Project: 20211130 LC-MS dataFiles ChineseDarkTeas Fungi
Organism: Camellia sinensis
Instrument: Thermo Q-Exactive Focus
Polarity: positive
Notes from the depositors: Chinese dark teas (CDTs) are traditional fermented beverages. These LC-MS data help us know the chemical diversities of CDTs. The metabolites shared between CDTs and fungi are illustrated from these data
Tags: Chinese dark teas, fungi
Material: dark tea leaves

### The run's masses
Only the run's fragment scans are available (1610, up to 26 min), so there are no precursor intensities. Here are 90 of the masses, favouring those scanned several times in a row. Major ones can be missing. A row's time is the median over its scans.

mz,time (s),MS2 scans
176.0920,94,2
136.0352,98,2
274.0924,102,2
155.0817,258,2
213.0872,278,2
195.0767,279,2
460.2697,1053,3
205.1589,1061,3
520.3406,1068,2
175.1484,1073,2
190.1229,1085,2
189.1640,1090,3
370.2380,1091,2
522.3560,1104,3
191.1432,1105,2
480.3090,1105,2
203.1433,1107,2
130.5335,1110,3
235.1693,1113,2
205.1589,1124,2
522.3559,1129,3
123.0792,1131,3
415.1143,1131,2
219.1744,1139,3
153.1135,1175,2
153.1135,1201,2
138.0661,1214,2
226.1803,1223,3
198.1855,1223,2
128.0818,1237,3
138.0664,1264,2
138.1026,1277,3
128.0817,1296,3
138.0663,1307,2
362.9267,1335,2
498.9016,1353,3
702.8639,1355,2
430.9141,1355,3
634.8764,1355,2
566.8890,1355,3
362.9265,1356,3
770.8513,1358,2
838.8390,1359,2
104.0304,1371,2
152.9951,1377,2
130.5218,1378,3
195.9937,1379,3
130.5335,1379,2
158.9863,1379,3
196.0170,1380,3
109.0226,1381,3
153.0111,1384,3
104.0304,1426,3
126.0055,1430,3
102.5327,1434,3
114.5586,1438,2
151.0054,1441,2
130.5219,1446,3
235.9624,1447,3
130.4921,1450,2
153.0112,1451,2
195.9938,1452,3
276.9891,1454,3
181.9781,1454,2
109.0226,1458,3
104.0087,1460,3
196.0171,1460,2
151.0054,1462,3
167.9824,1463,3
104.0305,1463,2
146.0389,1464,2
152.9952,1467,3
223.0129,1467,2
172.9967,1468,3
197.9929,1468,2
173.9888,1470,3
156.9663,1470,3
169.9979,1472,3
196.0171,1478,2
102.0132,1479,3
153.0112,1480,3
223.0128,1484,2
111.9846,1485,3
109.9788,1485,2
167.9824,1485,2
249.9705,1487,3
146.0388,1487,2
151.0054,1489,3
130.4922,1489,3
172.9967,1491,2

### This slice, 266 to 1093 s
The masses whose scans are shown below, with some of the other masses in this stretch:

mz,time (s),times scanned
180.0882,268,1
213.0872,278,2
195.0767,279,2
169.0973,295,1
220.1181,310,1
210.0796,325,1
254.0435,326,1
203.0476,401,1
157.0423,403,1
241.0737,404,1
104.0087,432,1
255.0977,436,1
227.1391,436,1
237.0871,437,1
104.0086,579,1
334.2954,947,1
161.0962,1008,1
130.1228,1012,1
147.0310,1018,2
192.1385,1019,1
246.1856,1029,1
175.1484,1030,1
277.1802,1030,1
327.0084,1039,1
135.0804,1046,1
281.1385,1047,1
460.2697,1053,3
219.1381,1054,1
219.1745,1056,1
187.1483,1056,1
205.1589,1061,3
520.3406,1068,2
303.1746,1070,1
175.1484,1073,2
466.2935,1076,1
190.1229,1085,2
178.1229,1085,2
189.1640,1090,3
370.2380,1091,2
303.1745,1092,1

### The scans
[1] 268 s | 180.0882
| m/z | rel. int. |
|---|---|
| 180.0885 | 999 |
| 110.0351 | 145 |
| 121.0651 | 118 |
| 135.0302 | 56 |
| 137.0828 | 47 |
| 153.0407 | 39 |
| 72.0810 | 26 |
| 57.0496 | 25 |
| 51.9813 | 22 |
Likely formula C7H9N5O ([M+H]+, ion C7H10N5O+).
Peaks:
110.0351: C4H4N3O+
135.0302: C5H3N4O+
137.0828: C6H9N4+
180.0885: C7H10N5O+ (precursor)
Possible structures for C7H9N5O [M+H]+ (probability):
CN(C)c1nc2nc[nH]c2c(=O)[nH]1, p=0.21
N2-Ethyl-guanine, CCNc1nc2nc[nH]c2c(=O)[nH]1, p=0.06
other, p=0.73

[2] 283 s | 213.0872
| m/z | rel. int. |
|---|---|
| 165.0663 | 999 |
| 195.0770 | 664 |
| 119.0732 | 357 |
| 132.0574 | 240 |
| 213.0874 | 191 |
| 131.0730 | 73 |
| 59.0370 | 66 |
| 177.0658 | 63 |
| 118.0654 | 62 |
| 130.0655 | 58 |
C9H12N2O4, [M+H]+, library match (level 2). SMILES OCC(N)C(O)c1ccc([N+](=O)[O-])cc1.
Peaks:
118.0654: C8H8N+
119.0732: C8H9N+•
165.0663: C8H9N2O2+
177.0658: C9H9N2O2+
195.0770: C9H11N2O3+
213.0874: C9H13N2O4+ (precursor)

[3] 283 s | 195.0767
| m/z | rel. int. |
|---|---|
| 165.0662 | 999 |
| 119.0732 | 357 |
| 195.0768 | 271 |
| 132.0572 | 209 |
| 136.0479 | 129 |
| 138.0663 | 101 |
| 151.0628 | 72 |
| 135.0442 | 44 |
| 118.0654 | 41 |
Elutes with scan 2, and together they fit one molecule, C9H12N2O4, as [M+H]+ there and [M+H-H2O]+ here. The ion is then C9H11N2O3+.
Peaks:
118.0654: C8H8N+
119.0732: C8H9N+•
135.0442: C8H7O2+
165.0662: C8H9N2O2+
195.0768: C9H11N2O3+ (precursor)

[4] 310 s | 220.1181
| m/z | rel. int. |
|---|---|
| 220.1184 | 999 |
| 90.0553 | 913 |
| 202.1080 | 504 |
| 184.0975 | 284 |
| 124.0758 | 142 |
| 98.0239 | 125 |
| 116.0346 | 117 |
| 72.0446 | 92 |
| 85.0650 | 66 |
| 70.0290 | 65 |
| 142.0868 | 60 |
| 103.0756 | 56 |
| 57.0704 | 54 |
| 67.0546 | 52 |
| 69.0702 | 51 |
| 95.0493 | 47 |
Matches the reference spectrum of pantothenic acid. Formula C9H17NO5, ion [M+H]+, structure CC(C)(CO)C(O)C(=O)NCCC(=O)O.
Peaks:
67.0546: C5H7+
69.0702: C5H9+
70.0290: C3H4NO+
72.0446: C3H6NO+
85.0650: C5H9O+
90.0553: C3H8NO2+
95.0493: C6H7O+
98.0239: C4H4NO2+
103.0756: C5H11O2+ (*C(O)C(C)(C)CO)
116.0346: C4H6NO3+ (*C(=O)NCCC(=O)O)
124.0758: C7H10NO+
142.0868: C7H12NO2+
184.0975: C9H14NO3+
202.1080: C9H16NO4+
220.1184: C9H18NO5+ (precursor)

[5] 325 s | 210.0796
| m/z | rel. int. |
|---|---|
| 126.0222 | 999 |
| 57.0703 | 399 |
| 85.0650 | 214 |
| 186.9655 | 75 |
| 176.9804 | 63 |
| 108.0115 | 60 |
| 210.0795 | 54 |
The ion is C7H16NO4S+. Class: Fatty Acyls.
Peaks:
57.0703: C4H9+
85.0650: C5H9O+
108.0115: C2H6NO2S+
126.0222: C2H8NO3S+
210.0795: C7H16NO4S+ (precursor)

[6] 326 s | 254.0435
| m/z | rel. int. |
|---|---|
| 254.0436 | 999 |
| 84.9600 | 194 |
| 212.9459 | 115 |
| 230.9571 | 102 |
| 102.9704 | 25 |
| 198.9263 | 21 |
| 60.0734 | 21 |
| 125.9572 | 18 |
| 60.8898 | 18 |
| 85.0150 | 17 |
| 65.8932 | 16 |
Likely inorganic or metal-containing ion.

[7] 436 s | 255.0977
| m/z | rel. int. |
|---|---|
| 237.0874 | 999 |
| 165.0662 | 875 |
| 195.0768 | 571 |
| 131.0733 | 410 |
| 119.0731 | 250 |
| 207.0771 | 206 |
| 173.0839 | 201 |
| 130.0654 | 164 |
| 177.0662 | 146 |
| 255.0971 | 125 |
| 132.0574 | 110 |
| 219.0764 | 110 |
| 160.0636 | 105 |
The ion is C11H15N2O5+. Class: Benzene and substituted derivatives.
Peaks:
119.0731: C8H9N+•
130.0654: C9H8N+
131.0733: C9H9N+•
132.0574: C9H8O+•
160.0636: C9H8N2O+•
165.0662: C8H9N2O2+
177.0662: C9H9N2O2+
195.0768: C9H11N2O3+
207.0771: C10H11N2O3+
219.0764: C11H11N2O3+
237.0874: C11H13N2O4+
255.0971: C11H15N2O5+ (precursor)

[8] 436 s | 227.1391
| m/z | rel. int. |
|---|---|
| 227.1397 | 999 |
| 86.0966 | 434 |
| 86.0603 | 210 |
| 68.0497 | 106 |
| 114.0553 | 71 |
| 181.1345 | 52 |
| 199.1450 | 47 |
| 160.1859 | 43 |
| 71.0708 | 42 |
C11H18N2O3, [M+H]+: cyclo(L-Leu-L-4-Hyp) or an isomer (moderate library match). CC(C)CC1NC(=O)C2CC(O)CN2C1=O. Compound class: Carboxylic acids and derivatives.
Peaks:
68.0497: C4H6N+
86.0603: C4H8NO+
86.0966: C5H12N+
114.0553: C5H8NO2+
181.1345: C10H17N2O+
199.1450: C10H19N2O2+
227.1397: C11H19N2O3+ (precursor)

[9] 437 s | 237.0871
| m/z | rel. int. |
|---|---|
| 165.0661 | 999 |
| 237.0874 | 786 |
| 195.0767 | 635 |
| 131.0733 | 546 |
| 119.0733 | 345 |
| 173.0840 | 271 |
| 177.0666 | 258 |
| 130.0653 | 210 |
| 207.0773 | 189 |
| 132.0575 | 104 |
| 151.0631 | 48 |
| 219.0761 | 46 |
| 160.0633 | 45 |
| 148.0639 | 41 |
The ion is C11H13N2O4+.
Peaks:
119.0733: C8H9N+•
130.0653: C9H8N+
131.0733: C9H9N+•
132.0575: C9H8O+•
165.0661: C8H9N2O2+
177.0666: C9H9N2O2+
195.0767: C9H11N2O3+
207.0773: C10H11N2O3+
219.0761: C11H11N2O3+
237.0874: C11H13N2O4+ (precursor)

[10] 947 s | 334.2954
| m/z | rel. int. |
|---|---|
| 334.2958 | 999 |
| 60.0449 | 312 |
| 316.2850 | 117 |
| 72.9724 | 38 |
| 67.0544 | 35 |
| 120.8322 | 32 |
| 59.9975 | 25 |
Likely formula C18H39NO4 ([M+H]+, ion C18H40NO4+).
Peaks:
60.0449: C2H6NO+
67.0544: C5H7+
316.2850: C18H38NO3+
334.2958: C18H40NO4+ (precursor)

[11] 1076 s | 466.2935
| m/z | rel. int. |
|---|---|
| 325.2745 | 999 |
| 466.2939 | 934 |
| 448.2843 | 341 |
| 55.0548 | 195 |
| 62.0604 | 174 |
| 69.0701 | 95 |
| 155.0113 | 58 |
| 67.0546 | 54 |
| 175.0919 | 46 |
LPE 17:1, C22H44NO7P, [M+H]+; lysophosphatidylethanolamine by its class-specific fragments.
Peaks:
55.0548: C4H7+
62.0604: C2H8NO+
67.0546: C5H7+
69.0701: C5H9+
155.0113: C3H8O5P+
325.2745: C20H37O3+
448.2843: C22H43NO6P+
466.2939: C22H45NO7P+ (precursor)

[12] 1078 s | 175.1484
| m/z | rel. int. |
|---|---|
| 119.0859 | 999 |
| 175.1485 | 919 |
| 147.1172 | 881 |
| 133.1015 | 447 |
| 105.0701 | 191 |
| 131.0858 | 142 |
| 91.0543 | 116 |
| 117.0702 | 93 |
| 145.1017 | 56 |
The ion is C13H19+.
Peaks:
91.0543: C7H7+
105.0701: C8H9+
117.0702: C9H9+
119.0859: C9H11+
131.0858: C10H11+
133.1015: C10H13+
145.1017: C11H13+
147.1172: C11H15+
175.1485: C13H19+ (precursor)

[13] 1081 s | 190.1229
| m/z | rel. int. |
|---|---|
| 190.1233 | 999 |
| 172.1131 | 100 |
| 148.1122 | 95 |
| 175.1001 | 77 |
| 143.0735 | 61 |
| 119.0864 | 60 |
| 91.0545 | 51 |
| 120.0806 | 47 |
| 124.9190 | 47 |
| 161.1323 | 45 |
The ion is C12H16NO+.
Peaks:
91.0545: C7H7+
119.0864: C9H11+
120.0806: C8H10N+
143.0735: C10H9N+•
148.1122: C10H14N+
172.1131: C12H14N+
175.1001: C11H13NO+•
190.1233: C12H16NO+ (precursor)

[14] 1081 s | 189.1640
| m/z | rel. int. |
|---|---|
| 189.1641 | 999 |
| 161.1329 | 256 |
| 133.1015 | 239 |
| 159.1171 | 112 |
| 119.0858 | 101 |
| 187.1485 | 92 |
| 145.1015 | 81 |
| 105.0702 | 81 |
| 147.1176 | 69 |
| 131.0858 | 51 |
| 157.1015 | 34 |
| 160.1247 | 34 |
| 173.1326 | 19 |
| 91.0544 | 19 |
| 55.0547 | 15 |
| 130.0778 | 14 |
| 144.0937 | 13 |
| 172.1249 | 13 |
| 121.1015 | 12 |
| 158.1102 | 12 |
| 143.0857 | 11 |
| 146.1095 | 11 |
The ion is C14H21+.
Peaks:
55.0547: C4H7+
91.0544: C7H7+
105.0702: C8H9+
119.0858: C9H11+
121.1015: C9H13+
131.0858: C10H11+
133.1015: C10H13+
145.1015: C11H13+
147.1176: C11H15+
159.1171: C12H15+
160.1247: C12H16+•
161.1329: C12H17+
173.1326: C13H17+
189.1641: C14H21+ (precursor)

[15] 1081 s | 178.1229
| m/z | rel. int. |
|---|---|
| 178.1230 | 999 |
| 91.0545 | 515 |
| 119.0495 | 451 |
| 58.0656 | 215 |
The ion is C11H16NO+. Class: Benzene and substituted derivatives.
Peaks:
58.0656: C3H8N+
91.0545: C7H7+
119.0495: C8H7O+
178.1230: C11H16NO+ (precursor)
Possible structures for C11H16NO [M]+ (probability):
(3-formylphenyl)methyl-trimethylazanium, C[N+](C)(C)Cc1cccc(C=O)c1, p=0.34
(2-formylphenyl)methyl-trimethylazanium, C[N+](C)(C)Cc1ccccc1C=O, p=0.27
trimethyl(phenacyl)azanium, C[N+](C)(C)CC(=O)c1ccccc1, p=0.16
(4-formylphenyl)methyl-trimethylazanium, C[N+](C)(C)Cc1ccc(C=O)cc1, p=0.04
other, p=0.19

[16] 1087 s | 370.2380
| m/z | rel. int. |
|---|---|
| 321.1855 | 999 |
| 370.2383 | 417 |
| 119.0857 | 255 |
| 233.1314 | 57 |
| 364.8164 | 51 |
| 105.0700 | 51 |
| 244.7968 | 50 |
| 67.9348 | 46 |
The ion is C23H32NO3+.
Peaks:
105.0700: C8H9+
119.0857: C9H11+
321.1855: C22H25O2+
370.2383: C23H32NO3+ (precursor)

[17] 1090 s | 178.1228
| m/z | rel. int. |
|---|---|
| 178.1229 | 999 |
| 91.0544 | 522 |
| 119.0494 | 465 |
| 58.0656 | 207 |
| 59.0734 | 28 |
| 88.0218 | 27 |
The ion is C11H16NO+.
Peaks:
58.0656: C3H8N+
91.0544: C7H7+
119.0494: C8H7O+
178.1229: C11H16NO+ (precursor)
Possible structures for C11H16NO [M]+ (probability):
(3-formylphenyl)methyl-trimethylazanium, C[N+](C)(C)Cc1cccc(C=O)c1, p=0.34
(2-formylphenyl)methyl-trimethylazanium, C[N+](C)(C)Cc1ccccc1C=O, p=0.27
trimethyl(phenacyl)azanium, C[N+](C)(C)CC(=O)c1ccccc1, p=0.16
(4-formylphenyl)methyl-trimethylazanium, C[N+](C)(C)Cc1ccc(C=O)cc1, p=0.04
other, p=0.19

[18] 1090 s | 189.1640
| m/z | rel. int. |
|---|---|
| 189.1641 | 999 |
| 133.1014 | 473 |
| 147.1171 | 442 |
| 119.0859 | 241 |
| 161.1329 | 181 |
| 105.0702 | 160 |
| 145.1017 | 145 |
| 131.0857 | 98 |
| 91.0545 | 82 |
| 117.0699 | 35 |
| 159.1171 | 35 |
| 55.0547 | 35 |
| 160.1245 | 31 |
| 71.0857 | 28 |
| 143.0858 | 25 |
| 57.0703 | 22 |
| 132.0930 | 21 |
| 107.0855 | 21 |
The ion is C14H21+.
Peaks:
55.0547: C4H7+
57.0703: C4H9+
71.0857: C5H11+
91.0545: C7H7+
105.0702: C8H9+
107.0855: C8H11+
117.0699: C9H9+
119.0859: C9H11+
131.0857: C10H11+
133.1014: C10H13+
145.1017: C11H13+
147.1171: C11H15+
159.1171: C12H15+
161.1329: C12H17+
189.1641: C14H21+ (precursor)

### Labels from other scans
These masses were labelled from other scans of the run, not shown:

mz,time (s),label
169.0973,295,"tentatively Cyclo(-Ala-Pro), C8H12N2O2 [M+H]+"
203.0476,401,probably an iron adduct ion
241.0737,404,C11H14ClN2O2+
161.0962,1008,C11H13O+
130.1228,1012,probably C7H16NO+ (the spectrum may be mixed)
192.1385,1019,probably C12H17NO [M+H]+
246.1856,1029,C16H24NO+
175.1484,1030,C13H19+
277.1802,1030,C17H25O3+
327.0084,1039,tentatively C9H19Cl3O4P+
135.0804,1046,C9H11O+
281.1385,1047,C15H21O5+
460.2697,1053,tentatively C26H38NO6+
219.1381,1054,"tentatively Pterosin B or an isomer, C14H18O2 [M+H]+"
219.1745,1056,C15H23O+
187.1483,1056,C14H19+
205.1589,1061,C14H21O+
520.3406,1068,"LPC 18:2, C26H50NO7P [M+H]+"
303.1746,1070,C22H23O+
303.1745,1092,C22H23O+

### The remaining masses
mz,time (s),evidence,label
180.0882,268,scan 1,probably C7H9N5O [M+H]+
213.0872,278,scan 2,"putatively NC(CO)C(O)c1ccc([N+](=O)[O-])cc1, C9H12N2O4 [M+H]+"
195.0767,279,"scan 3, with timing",probably [M+H-H2O]+ of the molecule that gives 213.0872 (putatively NC(CO)C(O)c1ccc([N+](=O)[O-])cc1)
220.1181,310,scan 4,"putatively pantothenic acid, C9H17NO5 [M+H]+"
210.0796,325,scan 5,C7H16NO4S+
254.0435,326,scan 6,probably an inorganic or metal-containing ion
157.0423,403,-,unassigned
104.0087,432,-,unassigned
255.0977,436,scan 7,C11H15N2O5+
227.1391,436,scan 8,"tentatively cyclo(L-Leu-L-4-Hyp) or an isomer, C11H18N2O3 [M+H]+"
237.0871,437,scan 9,C11H13N2O4+
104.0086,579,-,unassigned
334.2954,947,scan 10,probably C18H39NO4 [M+H]+
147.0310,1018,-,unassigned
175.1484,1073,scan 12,C13H19+
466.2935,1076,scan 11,"LPE 17:1, C22H44NO7P [M+H]+"
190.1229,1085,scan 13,C12H16NO+
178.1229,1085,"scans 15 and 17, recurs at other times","C11H16NO+ (perhaps background, or a peak's tail)"
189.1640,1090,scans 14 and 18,C14H21+
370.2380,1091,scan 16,C23H32NO3+

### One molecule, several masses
- At 278 s, 2 masses probably come from one molecule, putatively NC(CO)C(O)c1ccc([N+](=O)[O-])cc1 (C9H12N2O4): 213.0872 [M+H]+ and 195.0767 [M+H-H2O]+.